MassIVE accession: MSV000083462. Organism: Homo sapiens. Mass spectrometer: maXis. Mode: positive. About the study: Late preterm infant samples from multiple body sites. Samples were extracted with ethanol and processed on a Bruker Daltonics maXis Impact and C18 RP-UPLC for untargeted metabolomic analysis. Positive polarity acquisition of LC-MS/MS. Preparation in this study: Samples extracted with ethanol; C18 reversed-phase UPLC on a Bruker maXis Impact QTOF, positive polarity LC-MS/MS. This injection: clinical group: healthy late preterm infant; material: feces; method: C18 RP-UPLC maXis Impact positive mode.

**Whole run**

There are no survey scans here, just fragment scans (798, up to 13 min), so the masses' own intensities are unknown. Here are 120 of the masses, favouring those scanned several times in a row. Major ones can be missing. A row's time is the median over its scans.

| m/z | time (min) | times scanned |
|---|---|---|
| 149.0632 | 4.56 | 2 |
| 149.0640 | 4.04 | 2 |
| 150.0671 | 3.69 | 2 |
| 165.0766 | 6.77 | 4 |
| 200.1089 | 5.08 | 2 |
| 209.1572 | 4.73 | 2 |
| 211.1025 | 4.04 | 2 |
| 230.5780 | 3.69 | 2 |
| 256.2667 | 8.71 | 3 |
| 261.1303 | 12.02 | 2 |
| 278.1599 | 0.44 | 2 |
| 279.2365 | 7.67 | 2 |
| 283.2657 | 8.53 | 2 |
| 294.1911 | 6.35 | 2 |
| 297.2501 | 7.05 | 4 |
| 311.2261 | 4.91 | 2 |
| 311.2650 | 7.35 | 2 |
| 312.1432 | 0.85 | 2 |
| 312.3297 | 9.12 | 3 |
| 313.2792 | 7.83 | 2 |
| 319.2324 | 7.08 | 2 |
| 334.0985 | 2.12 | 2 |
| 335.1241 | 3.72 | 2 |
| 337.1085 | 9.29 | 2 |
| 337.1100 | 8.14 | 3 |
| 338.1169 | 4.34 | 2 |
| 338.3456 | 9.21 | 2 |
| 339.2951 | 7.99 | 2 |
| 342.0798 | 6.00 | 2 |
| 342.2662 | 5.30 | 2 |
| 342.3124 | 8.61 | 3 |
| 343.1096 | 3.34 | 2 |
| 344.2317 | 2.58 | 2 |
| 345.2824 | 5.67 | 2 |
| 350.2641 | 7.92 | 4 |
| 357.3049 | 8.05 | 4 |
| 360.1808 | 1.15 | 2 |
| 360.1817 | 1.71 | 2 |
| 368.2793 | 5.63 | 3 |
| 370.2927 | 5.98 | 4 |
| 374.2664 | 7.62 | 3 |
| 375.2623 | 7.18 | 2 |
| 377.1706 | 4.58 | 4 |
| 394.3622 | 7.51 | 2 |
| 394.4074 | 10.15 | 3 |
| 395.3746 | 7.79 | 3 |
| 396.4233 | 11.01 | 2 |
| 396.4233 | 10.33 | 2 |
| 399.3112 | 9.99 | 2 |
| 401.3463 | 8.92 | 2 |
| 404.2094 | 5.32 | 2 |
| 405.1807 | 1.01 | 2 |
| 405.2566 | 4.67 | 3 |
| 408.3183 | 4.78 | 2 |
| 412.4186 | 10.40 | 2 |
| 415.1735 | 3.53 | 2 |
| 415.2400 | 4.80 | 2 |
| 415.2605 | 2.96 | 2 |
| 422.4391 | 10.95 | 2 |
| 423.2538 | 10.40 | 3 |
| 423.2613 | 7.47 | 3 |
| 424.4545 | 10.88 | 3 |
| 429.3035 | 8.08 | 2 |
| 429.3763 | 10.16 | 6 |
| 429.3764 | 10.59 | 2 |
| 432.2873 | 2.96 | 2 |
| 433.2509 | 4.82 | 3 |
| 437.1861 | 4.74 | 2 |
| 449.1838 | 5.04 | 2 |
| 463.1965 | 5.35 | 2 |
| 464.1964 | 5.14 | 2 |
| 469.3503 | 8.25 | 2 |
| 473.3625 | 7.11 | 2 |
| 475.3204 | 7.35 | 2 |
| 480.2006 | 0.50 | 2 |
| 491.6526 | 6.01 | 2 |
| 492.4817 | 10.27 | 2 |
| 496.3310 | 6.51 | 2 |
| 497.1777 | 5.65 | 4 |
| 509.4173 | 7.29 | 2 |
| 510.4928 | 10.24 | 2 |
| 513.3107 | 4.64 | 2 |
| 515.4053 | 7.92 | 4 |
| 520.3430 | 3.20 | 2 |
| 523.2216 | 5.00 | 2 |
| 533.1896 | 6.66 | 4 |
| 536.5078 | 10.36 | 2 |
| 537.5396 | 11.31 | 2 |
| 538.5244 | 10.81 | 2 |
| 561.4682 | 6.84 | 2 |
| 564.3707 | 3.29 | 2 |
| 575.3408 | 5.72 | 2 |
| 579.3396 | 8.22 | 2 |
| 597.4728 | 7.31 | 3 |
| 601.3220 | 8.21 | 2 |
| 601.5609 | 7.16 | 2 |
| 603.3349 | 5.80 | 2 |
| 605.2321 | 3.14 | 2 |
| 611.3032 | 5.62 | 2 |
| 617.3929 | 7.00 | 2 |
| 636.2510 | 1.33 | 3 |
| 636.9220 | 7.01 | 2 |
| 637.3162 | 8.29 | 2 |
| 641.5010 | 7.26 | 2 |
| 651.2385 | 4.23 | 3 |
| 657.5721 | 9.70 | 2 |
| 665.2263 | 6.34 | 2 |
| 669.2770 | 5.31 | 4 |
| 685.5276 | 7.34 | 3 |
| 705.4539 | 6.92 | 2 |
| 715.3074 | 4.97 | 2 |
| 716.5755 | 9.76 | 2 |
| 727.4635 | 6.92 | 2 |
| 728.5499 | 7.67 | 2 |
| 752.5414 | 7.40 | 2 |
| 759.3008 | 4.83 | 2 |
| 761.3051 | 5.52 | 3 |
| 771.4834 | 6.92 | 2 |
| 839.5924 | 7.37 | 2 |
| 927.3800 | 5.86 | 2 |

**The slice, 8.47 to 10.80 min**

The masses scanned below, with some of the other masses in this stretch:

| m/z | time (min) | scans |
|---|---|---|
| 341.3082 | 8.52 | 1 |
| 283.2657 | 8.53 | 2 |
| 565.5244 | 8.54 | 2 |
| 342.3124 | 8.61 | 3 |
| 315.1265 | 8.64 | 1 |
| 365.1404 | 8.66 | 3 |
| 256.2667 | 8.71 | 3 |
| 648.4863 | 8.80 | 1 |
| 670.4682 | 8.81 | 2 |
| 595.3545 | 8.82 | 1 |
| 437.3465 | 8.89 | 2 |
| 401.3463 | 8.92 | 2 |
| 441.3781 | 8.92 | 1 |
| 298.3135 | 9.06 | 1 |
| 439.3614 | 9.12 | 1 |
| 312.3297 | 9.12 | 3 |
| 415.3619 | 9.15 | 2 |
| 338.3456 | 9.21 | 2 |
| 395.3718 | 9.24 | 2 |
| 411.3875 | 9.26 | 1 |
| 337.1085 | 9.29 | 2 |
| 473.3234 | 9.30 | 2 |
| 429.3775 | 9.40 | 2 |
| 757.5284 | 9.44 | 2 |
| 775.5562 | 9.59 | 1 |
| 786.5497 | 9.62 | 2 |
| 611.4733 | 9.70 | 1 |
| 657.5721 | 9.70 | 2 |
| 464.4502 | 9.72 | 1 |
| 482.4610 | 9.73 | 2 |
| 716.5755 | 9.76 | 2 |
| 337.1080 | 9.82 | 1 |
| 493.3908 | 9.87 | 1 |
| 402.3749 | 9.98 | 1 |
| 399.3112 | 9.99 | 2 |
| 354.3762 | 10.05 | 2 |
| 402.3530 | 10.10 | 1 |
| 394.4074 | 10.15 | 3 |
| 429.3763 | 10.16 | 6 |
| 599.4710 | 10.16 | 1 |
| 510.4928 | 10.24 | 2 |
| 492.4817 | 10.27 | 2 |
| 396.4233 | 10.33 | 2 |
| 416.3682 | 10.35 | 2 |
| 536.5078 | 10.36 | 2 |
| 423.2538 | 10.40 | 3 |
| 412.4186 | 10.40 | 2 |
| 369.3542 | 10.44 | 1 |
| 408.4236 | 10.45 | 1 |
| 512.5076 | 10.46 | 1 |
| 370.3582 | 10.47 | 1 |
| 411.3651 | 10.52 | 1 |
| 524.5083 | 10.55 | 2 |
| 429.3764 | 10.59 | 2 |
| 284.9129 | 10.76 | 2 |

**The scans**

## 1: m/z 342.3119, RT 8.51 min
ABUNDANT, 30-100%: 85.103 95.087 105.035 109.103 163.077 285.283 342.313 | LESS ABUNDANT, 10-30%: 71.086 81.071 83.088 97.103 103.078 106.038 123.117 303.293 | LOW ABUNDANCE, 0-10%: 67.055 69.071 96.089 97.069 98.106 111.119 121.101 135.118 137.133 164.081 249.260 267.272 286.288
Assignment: Tentative composition C21H41O3+. The selected precursor is its M+1 isotope peak.

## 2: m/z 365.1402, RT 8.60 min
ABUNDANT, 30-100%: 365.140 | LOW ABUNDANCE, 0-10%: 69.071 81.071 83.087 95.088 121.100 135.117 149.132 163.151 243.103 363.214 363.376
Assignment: Tentative composition C20H22NaO5+. This scan alone may not settle the call.
Fragment ions: 69.071 C5H9+ | 81.071 C6H9+ | 83.087 C6H11+ | 95.088 C7H11+ | 163.151 C12H19+ | 365.140 C20H22NaO5+ (precursor)

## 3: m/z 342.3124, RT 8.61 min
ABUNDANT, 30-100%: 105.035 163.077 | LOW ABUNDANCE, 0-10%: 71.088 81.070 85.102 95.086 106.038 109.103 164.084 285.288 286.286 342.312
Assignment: Candidate ion formulas, none certain: C19H40N3O2+, score 0.53. If right, neutral C19H39N3O2, [M+H]+. If C19H40N3O2+: peaks explained: 286.286 C16H36N3O+, 163.077 C10H11O2+, 109.103 C8H13+, 105.035 C7H5O+, 95.086 C7H11+, 85.102 C6H13+, 81.070 C6H9+.

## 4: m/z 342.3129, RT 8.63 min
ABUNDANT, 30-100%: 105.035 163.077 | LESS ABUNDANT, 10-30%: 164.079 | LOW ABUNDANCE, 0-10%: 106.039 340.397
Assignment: Candidate ion formulas, none certain: C19H40N3O2+, score 0.47.

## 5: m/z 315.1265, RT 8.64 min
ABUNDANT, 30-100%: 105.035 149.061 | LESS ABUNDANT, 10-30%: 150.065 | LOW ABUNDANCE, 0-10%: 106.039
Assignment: Likely Diethylene glycol dibenzoate, O=C(OCCOCCOC(=O)c1ccccc1)c1ccccc1 or a close isomer (C18H18O5, [M+H]+).
Fragment ions: 105.035 C7H5O+ | 149.061 C9H9O2+
Ranked candidates for C18H18O5 [M+H]+: Diethylene glycol dibenzoate, O=C(OCCOCCOC(=O)c1ccccc1)c1ccccc1, p=45% | other, p=55%

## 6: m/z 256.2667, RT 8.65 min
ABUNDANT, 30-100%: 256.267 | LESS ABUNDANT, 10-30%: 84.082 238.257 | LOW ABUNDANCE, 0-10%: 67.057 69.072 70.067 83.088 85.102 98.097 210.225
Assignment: C16H34NO+; most likely C16H33NO as [M+H]+. No structure assigned. This scan alone may not settle the call.
Fragment ions: 69.072 C5H9+ | 70.067 C4H8N+ | 83.088 C6H11+ | 84.082 C5H10N+ | 85.102 C6H13+ | 98.097 C6H12N+ | 210.225 C14H28N+ (loss of C2H6O) | 238.257 C16H32N+ (loss of H2O) | 256.267 C16H34NO+ (precursor)

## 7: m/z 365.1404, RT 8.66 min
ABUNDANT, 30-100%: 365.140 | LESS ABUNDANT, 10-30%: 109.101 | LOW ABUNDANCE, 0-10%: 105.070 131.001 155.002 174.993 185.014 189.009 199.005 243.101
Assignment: Tentative composition C20H22NaO5+. This scan alone may not settle the call.

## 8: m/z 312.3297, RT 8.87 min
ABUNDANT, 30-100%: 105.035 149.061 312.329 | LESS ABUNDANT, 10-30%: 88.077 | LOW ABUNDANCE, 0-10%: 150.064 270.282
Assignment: The ion is C20H42NO+. This scan alone may not settle the call.

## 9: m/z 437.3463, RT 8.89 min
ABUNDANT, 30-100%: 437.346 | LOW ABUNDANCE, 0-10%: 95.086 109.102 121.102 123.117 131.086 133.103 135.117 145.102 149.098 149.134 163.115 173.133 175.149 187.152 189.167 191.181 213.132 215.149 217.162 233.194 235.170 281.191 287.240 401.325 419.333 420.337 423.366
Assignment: C30H45O2+; most likely C30H44O2 as [M+H]+. No structure assigned. Likely class: Prenol lipids.
Fragment ions: 95.086 C7H11+ | 109.102 C8H13+ | 121.102 C9H13+ | 123.117 C9H15+ | 131.086 C10H11+ | 133.103 C10H13+ | 135.117 C10H15+ | 145.102 C11H13+ | 149.098 C10H13O+ | 149.134 C11H17+ | 163.115 C11H15O+ | 173.133 C13H17+ | 175.149 C13H19+ | 189.167 C14H21+ | 191.181 C14H23+ | 217.162 C15H21O+ | 233.194 C16H25O+ | 235.170 C15H23O2+ | 281.191 C20H25O+ | 287.240 C20H31O+ | 401.325 C30H41+ (loss of 2 H2O) | 419.333 C30H43O+ (loss of H2O) | 437.346 C30H45O2+ (precursor)
Ranked candidates for C30H44O2 [M+H]+: CC1CCC2(C)CCC3(C)C(=CC(=O)C4C5(C)C=CC(=O)C(C)(C)C5CCC43C)C2C1C (in silico), p=7% | CC1(C)CCC2(C)CCC3(C)C(=CC(=O)C4C5(C)C=CC(=O)C(C)(C)C5CCC43C)C2C1 (in silico), p=5% | other, p=88%

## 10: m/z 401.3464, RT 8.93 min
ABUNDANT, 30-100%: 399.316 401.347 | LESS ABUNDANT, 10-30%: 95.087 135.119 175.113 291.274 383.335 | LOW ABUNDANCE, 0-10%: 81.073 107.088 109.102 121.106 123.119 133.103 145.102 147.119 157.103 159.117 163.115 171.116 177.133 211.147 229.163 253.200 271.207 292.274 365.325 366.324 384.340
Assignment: C27H45O2+; most likely C27H44O2 as [M+H]+. No structure assigned. Likely class: Steroids and steroid derivatives. This scan alone may not settle the call.
Fragment ions: 95.087 C7H11+ | 109.102 C8H13+ | 123.119 C9H15+ | 133.103 C10H13+ | 135.119 C10H15+ | 145.102 C11H13+ | 147.119 C11H15+ | 157.103 C12H13+ | 159.117 C12H15+ | 171.116 C13H15+ | 175.113 C12H15O+ | 211.147 C16H19+ | 229.163 C16H21O+ | 271.207 C19H27O+ | 365.325 C27H41+ (loss of 2 H2O) | 383.335 C27H43O+ (loss of H2O) | 401.347 C27H45O2+ (precursor)

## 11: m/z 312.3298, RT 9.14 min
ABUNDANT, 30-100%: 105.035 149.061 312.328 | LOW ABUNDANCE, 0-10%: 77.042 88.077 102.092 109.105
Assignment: The ion is C20H42NO+. This scan alone may not settle the call. Some main peaks are unassigned, so the spectrum may be mixed.

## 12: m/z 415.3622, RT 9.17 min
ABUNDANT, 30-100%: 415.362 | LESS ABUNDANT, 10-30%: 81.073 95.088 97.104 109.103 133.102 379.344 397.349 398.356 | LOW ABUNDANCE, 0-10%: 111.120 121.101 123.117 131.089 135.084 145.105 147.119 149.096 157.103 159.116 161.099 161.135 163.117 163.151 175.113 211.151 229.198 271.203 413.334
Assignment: Tentative composition C28H47O2+. Likely class: Steroids and steroid derivatives.
Fragment ions: 95.088 C7H11+ | 109.103 C8H13+ | 121.101 C9H13+ | 123.117 C9H15+ | 133.102 C10H13+ | 147.119 C11H15+ | 149.096 C10H13O+ | 157.103 C12H13+ | 159.116 C12H15+ | 161.099 C11H13O+ | 161.135 C12H17+ | 163.151 C12H19+ | 175.113 C12H15O+ | 211.151 C16H19+ | 229.198 C17H25+ | 397.349 C28H45O+ (loss of H2O) | 415.362 C28H47O2+ (precursor)
Ranked candidates for C28H46O2 [M+H]+: CC(C)=C(C)CCC(C)C1C(O)CC2C3CC=C4CC(O)CCC4(C)C3CCC21C, p=11% | CCC1(C(C)C)OC1CCC1CCC2C3CC=C4CC(O)CCC4(C)C3CCC12C, p=5% | CC(C)C(C)C=CC(C)C1CCC2C3CC=C4CC(O)CCC4(CO)C3CCC12C, p=5% | other, p=79%

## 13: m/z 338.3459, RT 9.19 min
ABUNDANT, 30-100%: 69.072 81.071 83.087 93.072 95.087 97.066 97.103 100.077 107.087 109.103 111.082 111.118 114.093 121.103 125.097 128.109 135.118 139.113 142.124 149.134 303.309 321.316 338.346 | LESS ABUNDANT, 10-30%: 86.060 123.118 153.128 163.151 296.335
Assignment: A weak lead: FA 22:1 amide, C22H43NO, [M+H]+.
Fragment ions: 69.072 C5H9+ | 81.071 C6H9+ | 83.087 C6H11+ | 86.060 C4H8NO+ | 93.072 C7H9+ | 95.087 C7H11+ | 97.066 C6H9O+ | 97.103 C7H13+ | 100.077 C5H10NO+ | 107.087 C8H11+ | 109.103 C8H13+ | 111.082 C7H11O+ | 111.118 C8H15+ | 114.093 C6H12NO+ | 121.103 C9H13+ | 123.118 C9H15+ | 125.097 C8H13O+ | 128.109 C7H14NO+ | 135.118 C10H15+ | 139.113 C9H15O+ | 142.124 C8H16NO+ | 149.134 C11H17+ | 153.128 C10H17O+ | 163.151 C12H19+ | 296.335 C20H42N+ (loss of C2H2O) | 303.309 C22H39+ (loss of H2O + NH3) | 321.316 C22H41O+ (loss of NH3) | 338.346 C22H44NO+ (precursor)

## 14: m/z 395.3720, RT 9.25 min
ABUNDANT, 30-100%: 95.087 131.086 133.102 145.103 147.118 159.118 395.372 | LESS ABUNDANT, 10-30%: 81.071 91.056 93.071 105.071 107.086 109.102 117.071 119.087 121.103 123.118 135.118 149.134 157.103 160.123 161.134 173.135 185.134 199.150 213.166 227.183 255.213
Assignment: Tentative composition C29H47+. Likely class: Steroids and steroid derivatives.
Fragment ions: 81.071 C6H9+ | 91.056 C7H7+ | 93.071 C7H9+ | 95.087 C7H11+ | 105.071 C8H9+ | 107.086 C8H11+ | 109.102 C8H13+ | 117.071 C9H9+ | 119.087 C9H11+ | 121.103 C9H13+ | 123.118 C9H15+ | 131.086 C10H11+ | 133.102 C10H13+ | 135.118 C10H15+ | 145.103 C11H13+ | 147.118 C11H15+ | 149.134 C11H17+ | 157.103 C12H13+ | 159.118 C12H15+ | 161.134 C12H17+ | 173.135 C13H17+ | 185.134 C14H17+ | 199.150 C15H19+ | 213.166 C16H21+ | 227.183 C17H23+ | 255.213 C19H27+ | 395.372 C29H47+ (precursor)
Ranked candidates: Ikshusterol, CCC(CCC(C)C1CCC2C3C(O)C=C4CC(O)CCC4(C)C3CCC12C)C(C)C as [M+H-2H2O]+, p=19% | Stigmast-4-ene-3,6-diol, CCC(CCC(C)C1CCC2C3CC(O)C4=CC(O)CCC4(C)C3CCC12C)C(C)C as [M+H-2H2O]+, p=4% | CCC(CCC(C)C1CCC2C3C=CC4=CC=CCC4(C)C3CCC12C)C(C)C as [M+H]+, p=4% | other, p=73%

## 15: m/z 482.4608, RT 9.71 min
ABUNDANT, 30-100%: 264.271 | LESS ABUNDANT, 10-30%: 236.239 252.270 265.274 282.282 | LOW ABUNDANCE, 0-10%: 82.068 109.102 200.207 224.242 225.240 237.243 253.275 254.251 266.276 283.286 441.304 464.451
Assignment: Level 3: Cer 18:1;O2/12:0 | C30H59NO3 | [M+H]+. Double-bond positions are not determined.
Fragment ions: 224.242 C15H30N+ | 236.239 C16H30N+ | 252.270 C17H34N+ | 264.271 C18H34N+ | 282.282 C18H36NO+

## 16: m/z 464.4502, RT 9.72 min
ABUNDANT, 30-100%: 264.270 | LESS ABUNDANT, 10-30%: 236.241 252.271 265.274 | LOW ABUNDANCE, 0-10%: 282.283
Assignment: Appears at about the same time as scan 15, and together they fit one molecule, C30H59NO3, as [M+H]+ there and [M+H-H2O]+ here. The fragments point to ceramide: Cer 18:1;O2/12:0, C30H59NO3, [M+H-H2O]+.
Fragment ions: 236.241 C16H30N+ | 252.271 C17H34N+ | 264.270 C18H34N+ | 282.283 C18H36NO+

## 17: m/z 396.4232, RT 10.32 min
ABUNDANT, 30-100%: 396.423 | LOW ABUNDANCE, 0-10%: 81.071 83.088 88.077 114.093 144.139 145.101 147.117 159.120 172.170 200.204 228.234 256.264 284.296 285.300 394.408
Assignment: [M+H]+ of C26H53NO; a weak lead is N-octyloctadecanamide, CCCCCCCCCCCCCCCCCC(=O)NCCCCCCCC or something close to it. Likely class: Fatty Acyls.
Fragment ions: 81.071 C6H9+ | 83.088 C6H11+ | 88.077 C4H10NO+ | 114.093 C6H12NO+ | 144.139 C8H18NO+ | 172.170 C10H22NO+ | 200.204 C12H26NO+ | 228.234 C14H30NO+ | 256.264 C16H34NO+ | 284.296 C18H38NO+ | 396.423 C26H54NO+ (precursor)
Ranked candidates for C26H53NO [M+H]+: N-octyloctadecanamide, CCCCCCCCCCCCCCCCCC(=O)NCCCCCCCC, p=12% | N-hexadecyldecanamide, CCCCCCCCCCCCCCCCNC(=O)CCCCCCCCC, p=12% | 16-methyl-N-octylheptadecanamide, CCCCCCCCNC(=O)CCCCCCCCCCCCCCC(C)C, p=7% | N,N-dioctyldecanamide, CCCCCCCCCC(=O)N(CCCCCCCC)CCCCCCCC, p=4% | other, p=65%

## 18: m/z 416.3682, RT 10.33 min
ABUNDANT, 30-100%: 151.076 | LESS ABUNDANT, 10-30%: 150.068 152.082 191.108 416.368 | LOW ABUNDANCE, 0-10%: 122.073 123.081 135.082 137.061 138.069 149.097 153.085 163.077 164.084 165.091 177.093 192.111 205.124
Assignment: Candidate ion formulas, none certain: C26H46N3O+, score 0.44.

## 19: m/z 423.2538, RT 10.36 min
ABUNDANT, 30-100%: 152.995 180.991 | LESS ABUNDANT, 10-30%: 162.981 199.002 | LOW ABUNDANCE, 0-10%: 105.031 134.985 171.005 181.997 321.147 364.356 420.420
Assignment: C20H40O7P+; most likely C20H39O7P as [M+H]+. No structure assigned. This scan alone may not settle the call.
Fragment ions: 134.985 C3H4O4P+ | 152.995 C3H6O5P+ | 162.981 C4H4O5P+ | 171.005 C3H8O6P+ | 180.991 C4H6O6P+ | 321.147 C14H26O6P+
Ranked candidates for C20H39O7P [M+H]+: dibutyl 2-dibutoxyphosphorylbutanedioate, CCCCOC(=O)CC(C(=O)OCCCC)P(=O)(OCCCC)OCCCC, p=30% | (1,4-dioctoxy-1,4-dioxobutan-2-yl)phosphonic acid, CCCCCCCCOC(=O)CC(C(=O)OCCCCCCCC)P(=O)(O)O, p=11% | other, p=59%

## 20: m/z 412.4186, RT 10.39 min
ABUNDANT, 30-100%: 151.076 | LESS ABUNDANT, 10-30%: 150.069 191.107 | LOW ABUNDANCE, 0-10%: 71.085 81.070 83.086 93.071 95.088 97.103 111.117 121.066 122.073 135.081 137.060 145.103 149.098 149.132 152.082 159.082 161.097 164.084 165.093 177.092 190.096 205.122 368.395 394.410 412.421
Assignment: Formula C26H53NO2 ([M+H]+), rings plus double bonds: 1. No structure assigned.

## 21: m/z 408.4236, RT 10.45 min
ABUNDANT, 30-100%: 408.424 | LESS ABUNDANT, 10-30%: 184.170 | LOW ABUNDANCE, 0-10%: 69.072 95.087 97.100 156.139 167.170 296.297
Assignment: Tentative composition C27H54NO+.
Fragment ions: 95.087 C7H11+ | 156.139 C9H18NO+ | 184.170 C11H22NO+ | 296.297 C19H38NO+ | 408.424 C27H54NO+ (precursor)
Ranked candidates for C27H53NO [M+H]+: N-pentyldocos-11-enamide, CCCCCCCCCCC=CCCCCCCCCCC(=O)NCCCCC, p=22% | 1-(azacyclohexacos-1-yl)ethanone, CC(=O)N1CCCCCCCCCCCCCCCCCCCCCCCCC1, p=9% | azacyclooctacosan-2-one, O=C1CCCCCCCCCCCCCCCCCCCCCCCCCCN1, p=5% | other, p=64%

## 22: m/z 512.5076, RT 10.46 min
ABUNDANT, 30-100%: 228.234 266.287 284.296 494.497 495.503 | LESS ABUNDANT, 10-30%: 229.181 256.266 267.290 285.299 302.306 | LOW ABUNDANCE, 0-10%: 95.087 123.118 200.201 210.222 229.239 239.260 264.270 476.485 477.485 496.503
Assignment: Tentative: Cer 32:0;O2 (C32H65NO3, [M+H]+). Class: ceramide.
Fragment ions: 95.087 C7H11+ | 123.118 C9H15+ | 228.234 C14H30NO+ | 256.266 C16H34NO+ | 266.287 C18H36N+ | 284.296 C18H38NO+ | 302.306 C18H40NO2+ | 476.485 C32H62NO+ (loss of 2 H2O) | 494.497 C32H64NO2+ (loss of H2O)

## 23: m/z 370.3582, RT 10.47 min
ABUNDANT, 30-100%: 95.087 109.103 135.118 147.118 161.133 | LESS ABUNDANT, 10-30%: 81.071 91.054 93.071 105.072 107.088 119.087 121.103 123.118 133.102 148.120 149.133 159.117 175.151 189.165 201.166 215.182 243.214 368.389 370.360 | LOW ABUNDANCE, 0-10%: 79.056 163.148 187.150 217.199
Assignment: C27H45+; most likely C27H48O2 as [M+H-2H2O]+. No structure assigned. Likely class: Steroids and steroid derivatives. The selected precursor is its M+1 isotope peak.

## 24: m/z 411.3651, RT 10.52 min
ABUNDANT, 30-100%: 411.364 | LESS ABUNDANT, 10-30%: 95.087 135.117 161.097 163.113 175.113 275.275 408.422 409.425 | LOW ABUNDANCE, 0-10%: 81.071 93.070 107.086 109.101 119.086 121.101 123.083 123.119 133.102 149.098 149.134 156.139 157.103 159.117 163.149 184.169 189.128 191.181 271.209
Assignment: C29H47O+; most likely C29H46O as [M+H]+. No structure assigned. Likely class: Steroids and steroid derivatives. This scan alone may not settle the call.
Fragment ions: 81.071 C6H9+ | 93.070 C7H9+ | 95.087 C7H11+ | 107.086 C8H11+ | 109.101 C8H13+ | 119.086 C9H11+ | 121.101 C9H13+ | 123.083 C8H11O+ | 123.119 C9H15+ | 133.102 C10H13+ | 135.117 C10H15+ | 149.098 C10H13O+ | 149.134 C11H17+ | 157.103 C12H13+ | 159.117 C12H15+ | 161.097 C11H13O+ | 163.113 C11H15O+ | 163.149 C12H19+ | 175.113 C12H15O+ | 189.128 C13H17O+ | 191.181 C14H23+ | 271.209 C19H27O+ | 275.275 C20H35+ | 411.364 C29H47O+ (precursor)
Ranked candidates for C29H46O [M+H]+: Stigmasta-4,6-dien-3-one, CCC(CCC(C)C1CCC2C3C=CC4=CC(=O)CCC4(C)C3CCC12C)C(C)C, p=35% | Stigmasta-3,5-dien-7-one, CCC(CCC(C)C1CCC2C3C(=O)C=C4C=CCCC4(C)C3CCC12C)C(C)C, p=6% | other, p=59%

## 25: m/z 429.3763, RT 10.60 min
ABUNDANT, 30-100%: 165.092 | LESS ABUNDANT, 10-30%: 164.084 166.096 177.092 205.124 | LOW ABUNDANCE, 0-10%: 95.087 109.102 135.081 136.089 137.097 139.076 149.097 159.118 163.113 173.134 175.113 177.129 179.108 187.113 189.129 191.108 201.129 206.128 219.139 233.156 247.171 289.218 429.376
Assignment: C29H49O2+; most likely C29H48O2 as [M+H]+. No structure assigned. Likely class: Prenol lipids.
Fragment ions: 137.097 C9H13O+ | 149.097 C10H13O+ | 163.113 C11H15O+ | 165.092 C10H13O2+ | 177.092 C11H13O2+ | 191.108 C12H15O2+ | 205.124 C13H17O2+ | 219.139 C14H19O2+ | 429.376 C29H49O2+ (precursor)

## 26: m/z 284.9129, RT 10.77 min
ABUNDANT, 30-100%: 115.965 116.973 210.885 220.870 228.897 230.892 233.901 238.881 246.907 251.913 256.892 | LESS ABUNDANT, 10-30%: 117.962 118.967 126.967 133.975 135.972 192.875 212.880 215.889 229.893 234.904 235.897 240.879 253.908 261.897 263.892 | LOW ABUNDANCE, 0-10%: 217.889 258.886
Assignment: Reads as inorganic or metal-containing ion.

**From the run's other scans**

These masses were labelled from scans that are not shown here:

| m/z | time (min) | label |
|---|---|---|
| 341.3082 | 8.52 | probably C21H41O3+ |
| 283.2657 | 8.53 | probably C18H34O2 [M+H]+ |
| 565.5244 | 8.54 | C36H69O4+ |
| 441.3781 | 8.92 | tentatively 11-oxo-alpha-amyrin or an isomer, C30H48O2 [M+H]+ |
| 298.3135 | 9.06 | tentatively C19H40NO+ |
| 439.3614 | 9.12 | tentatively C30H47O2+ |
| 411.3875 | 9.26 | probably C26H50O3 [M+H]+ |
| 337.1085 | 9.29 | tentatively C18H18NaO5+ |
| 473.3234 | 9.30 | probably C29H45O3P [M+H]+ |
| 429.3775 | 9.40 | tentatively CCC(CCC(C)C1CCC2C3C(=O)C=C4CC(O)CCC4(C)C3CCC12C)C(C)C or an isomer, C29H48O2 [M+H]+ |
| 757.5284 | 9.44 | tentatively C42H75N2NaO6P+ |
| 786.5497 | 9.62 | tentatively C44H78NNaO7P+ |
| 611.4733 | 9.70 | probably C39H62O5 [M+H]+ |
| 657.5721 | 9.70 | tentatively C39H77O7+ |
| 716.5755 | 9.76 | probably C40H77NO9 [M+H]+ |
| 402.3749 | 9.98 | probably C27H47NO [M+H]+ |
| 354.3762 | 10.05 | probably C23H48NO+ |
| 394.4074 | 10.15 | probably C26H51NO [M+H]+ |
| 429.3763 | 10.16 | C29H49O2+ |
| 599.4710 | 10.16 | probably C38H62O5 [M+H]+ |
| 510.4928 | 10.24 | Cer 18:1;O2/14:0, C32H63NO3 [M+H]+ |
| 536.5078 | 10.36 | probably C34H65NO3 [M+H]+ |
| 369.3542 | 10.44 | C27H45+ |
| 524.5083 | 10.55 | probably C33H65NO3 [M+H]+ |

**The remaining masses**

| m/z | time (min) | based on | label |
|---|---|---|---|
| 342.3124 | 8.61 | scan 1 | perhaps an isotope peak of C21H41O3+ |
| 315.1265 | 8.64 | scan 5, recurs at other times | likely Diethylene glycol dibenzoate or an isomer, C18H18O5 [M+H]+, usually a lab contaminant (perhaps background, or a peak's tail) |
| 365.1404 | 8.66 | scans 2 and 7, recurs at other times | tentatively C20H22NaO5+ (perhaps background, or a peak's tail) |
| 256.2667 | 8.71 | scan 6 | probably C16H33NO [M+H]+ |
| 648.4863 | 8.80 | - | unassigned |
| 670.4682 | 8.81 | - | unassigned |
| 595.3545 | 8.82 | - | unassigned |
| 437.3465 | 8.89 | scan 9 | probably C30H44O2 [M+H]+ |
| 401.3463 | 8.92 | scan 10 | probably C27H44O2 [M+H]+ |
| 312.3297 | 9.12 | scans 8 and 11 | probably C20H42NO+ |
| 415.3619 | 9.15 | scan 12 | tentatively C28H47O2+ |
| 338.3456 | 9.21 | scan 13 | tentatively FA 22:1 amide, C22H43NO [M+H]+, usually a lab contaminant |
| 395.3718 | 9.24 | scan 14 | tentatively C29H47+ |
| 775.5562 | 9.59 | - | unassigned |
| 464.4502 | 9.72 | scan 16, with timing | probably [M+H-H2O]+ of the molecule that gives 482.4610 (Cer 18:1;O2/12:0) |
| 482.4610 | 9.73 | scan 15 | Cer 18:1;O2/12:0, C30H59NO3 [M+H]+ |
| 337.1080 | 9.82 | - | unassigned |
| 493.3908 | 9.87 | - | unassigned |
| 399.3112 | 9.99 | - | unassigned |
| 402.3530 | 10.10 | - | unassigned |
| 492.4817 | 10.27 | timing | probably [M+H-H2O]+ of the molecule that gives 510.4928 (Cer 18:1;O2/14:0) |
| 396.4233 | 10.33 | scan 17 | tentatively N-octyloctadecanamide or an isomer, C26H53NO [M+H]+, usually a lab contaminant |
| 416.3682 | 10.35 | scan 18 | unassigned |
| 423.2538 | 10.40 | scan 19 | probably C20H39O7P [M+H]+ |
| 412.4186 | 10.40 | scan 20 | probably C26H53NO2 [M+H]+ |
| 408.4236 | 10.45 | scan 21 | tentatively C27H54NO+ |
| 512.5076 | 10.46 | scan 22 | tentatively Cer 32:0;O2 or an isomer, C32H65NO3 [M+H]+ |
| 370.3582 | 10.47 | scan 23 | perhaps an isotope peak of C27H45+ |
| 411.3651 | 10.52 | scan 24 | probably C29H46O [M+H]+ |
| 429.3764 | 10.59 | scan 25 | probably C29H48O2 [M+H]+ |
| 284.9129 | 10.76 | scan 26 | probably an inorganic or metal-containing ion |

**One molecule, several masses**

- At 9.73 min, 2 masses probably come from one molecule, Cer 18:1;O2/12:0 (C30H59NO3): 482.4610 [M+H]+ and 464.4502 [M+H-H2O]+.
- At 10.24 min, 2 masses probably come from one molecule, Cer 18:1;O2/14:0 (C32H63NO3): 510.4928 [M+H]+ and 492.4817 [M+H-H2O]+.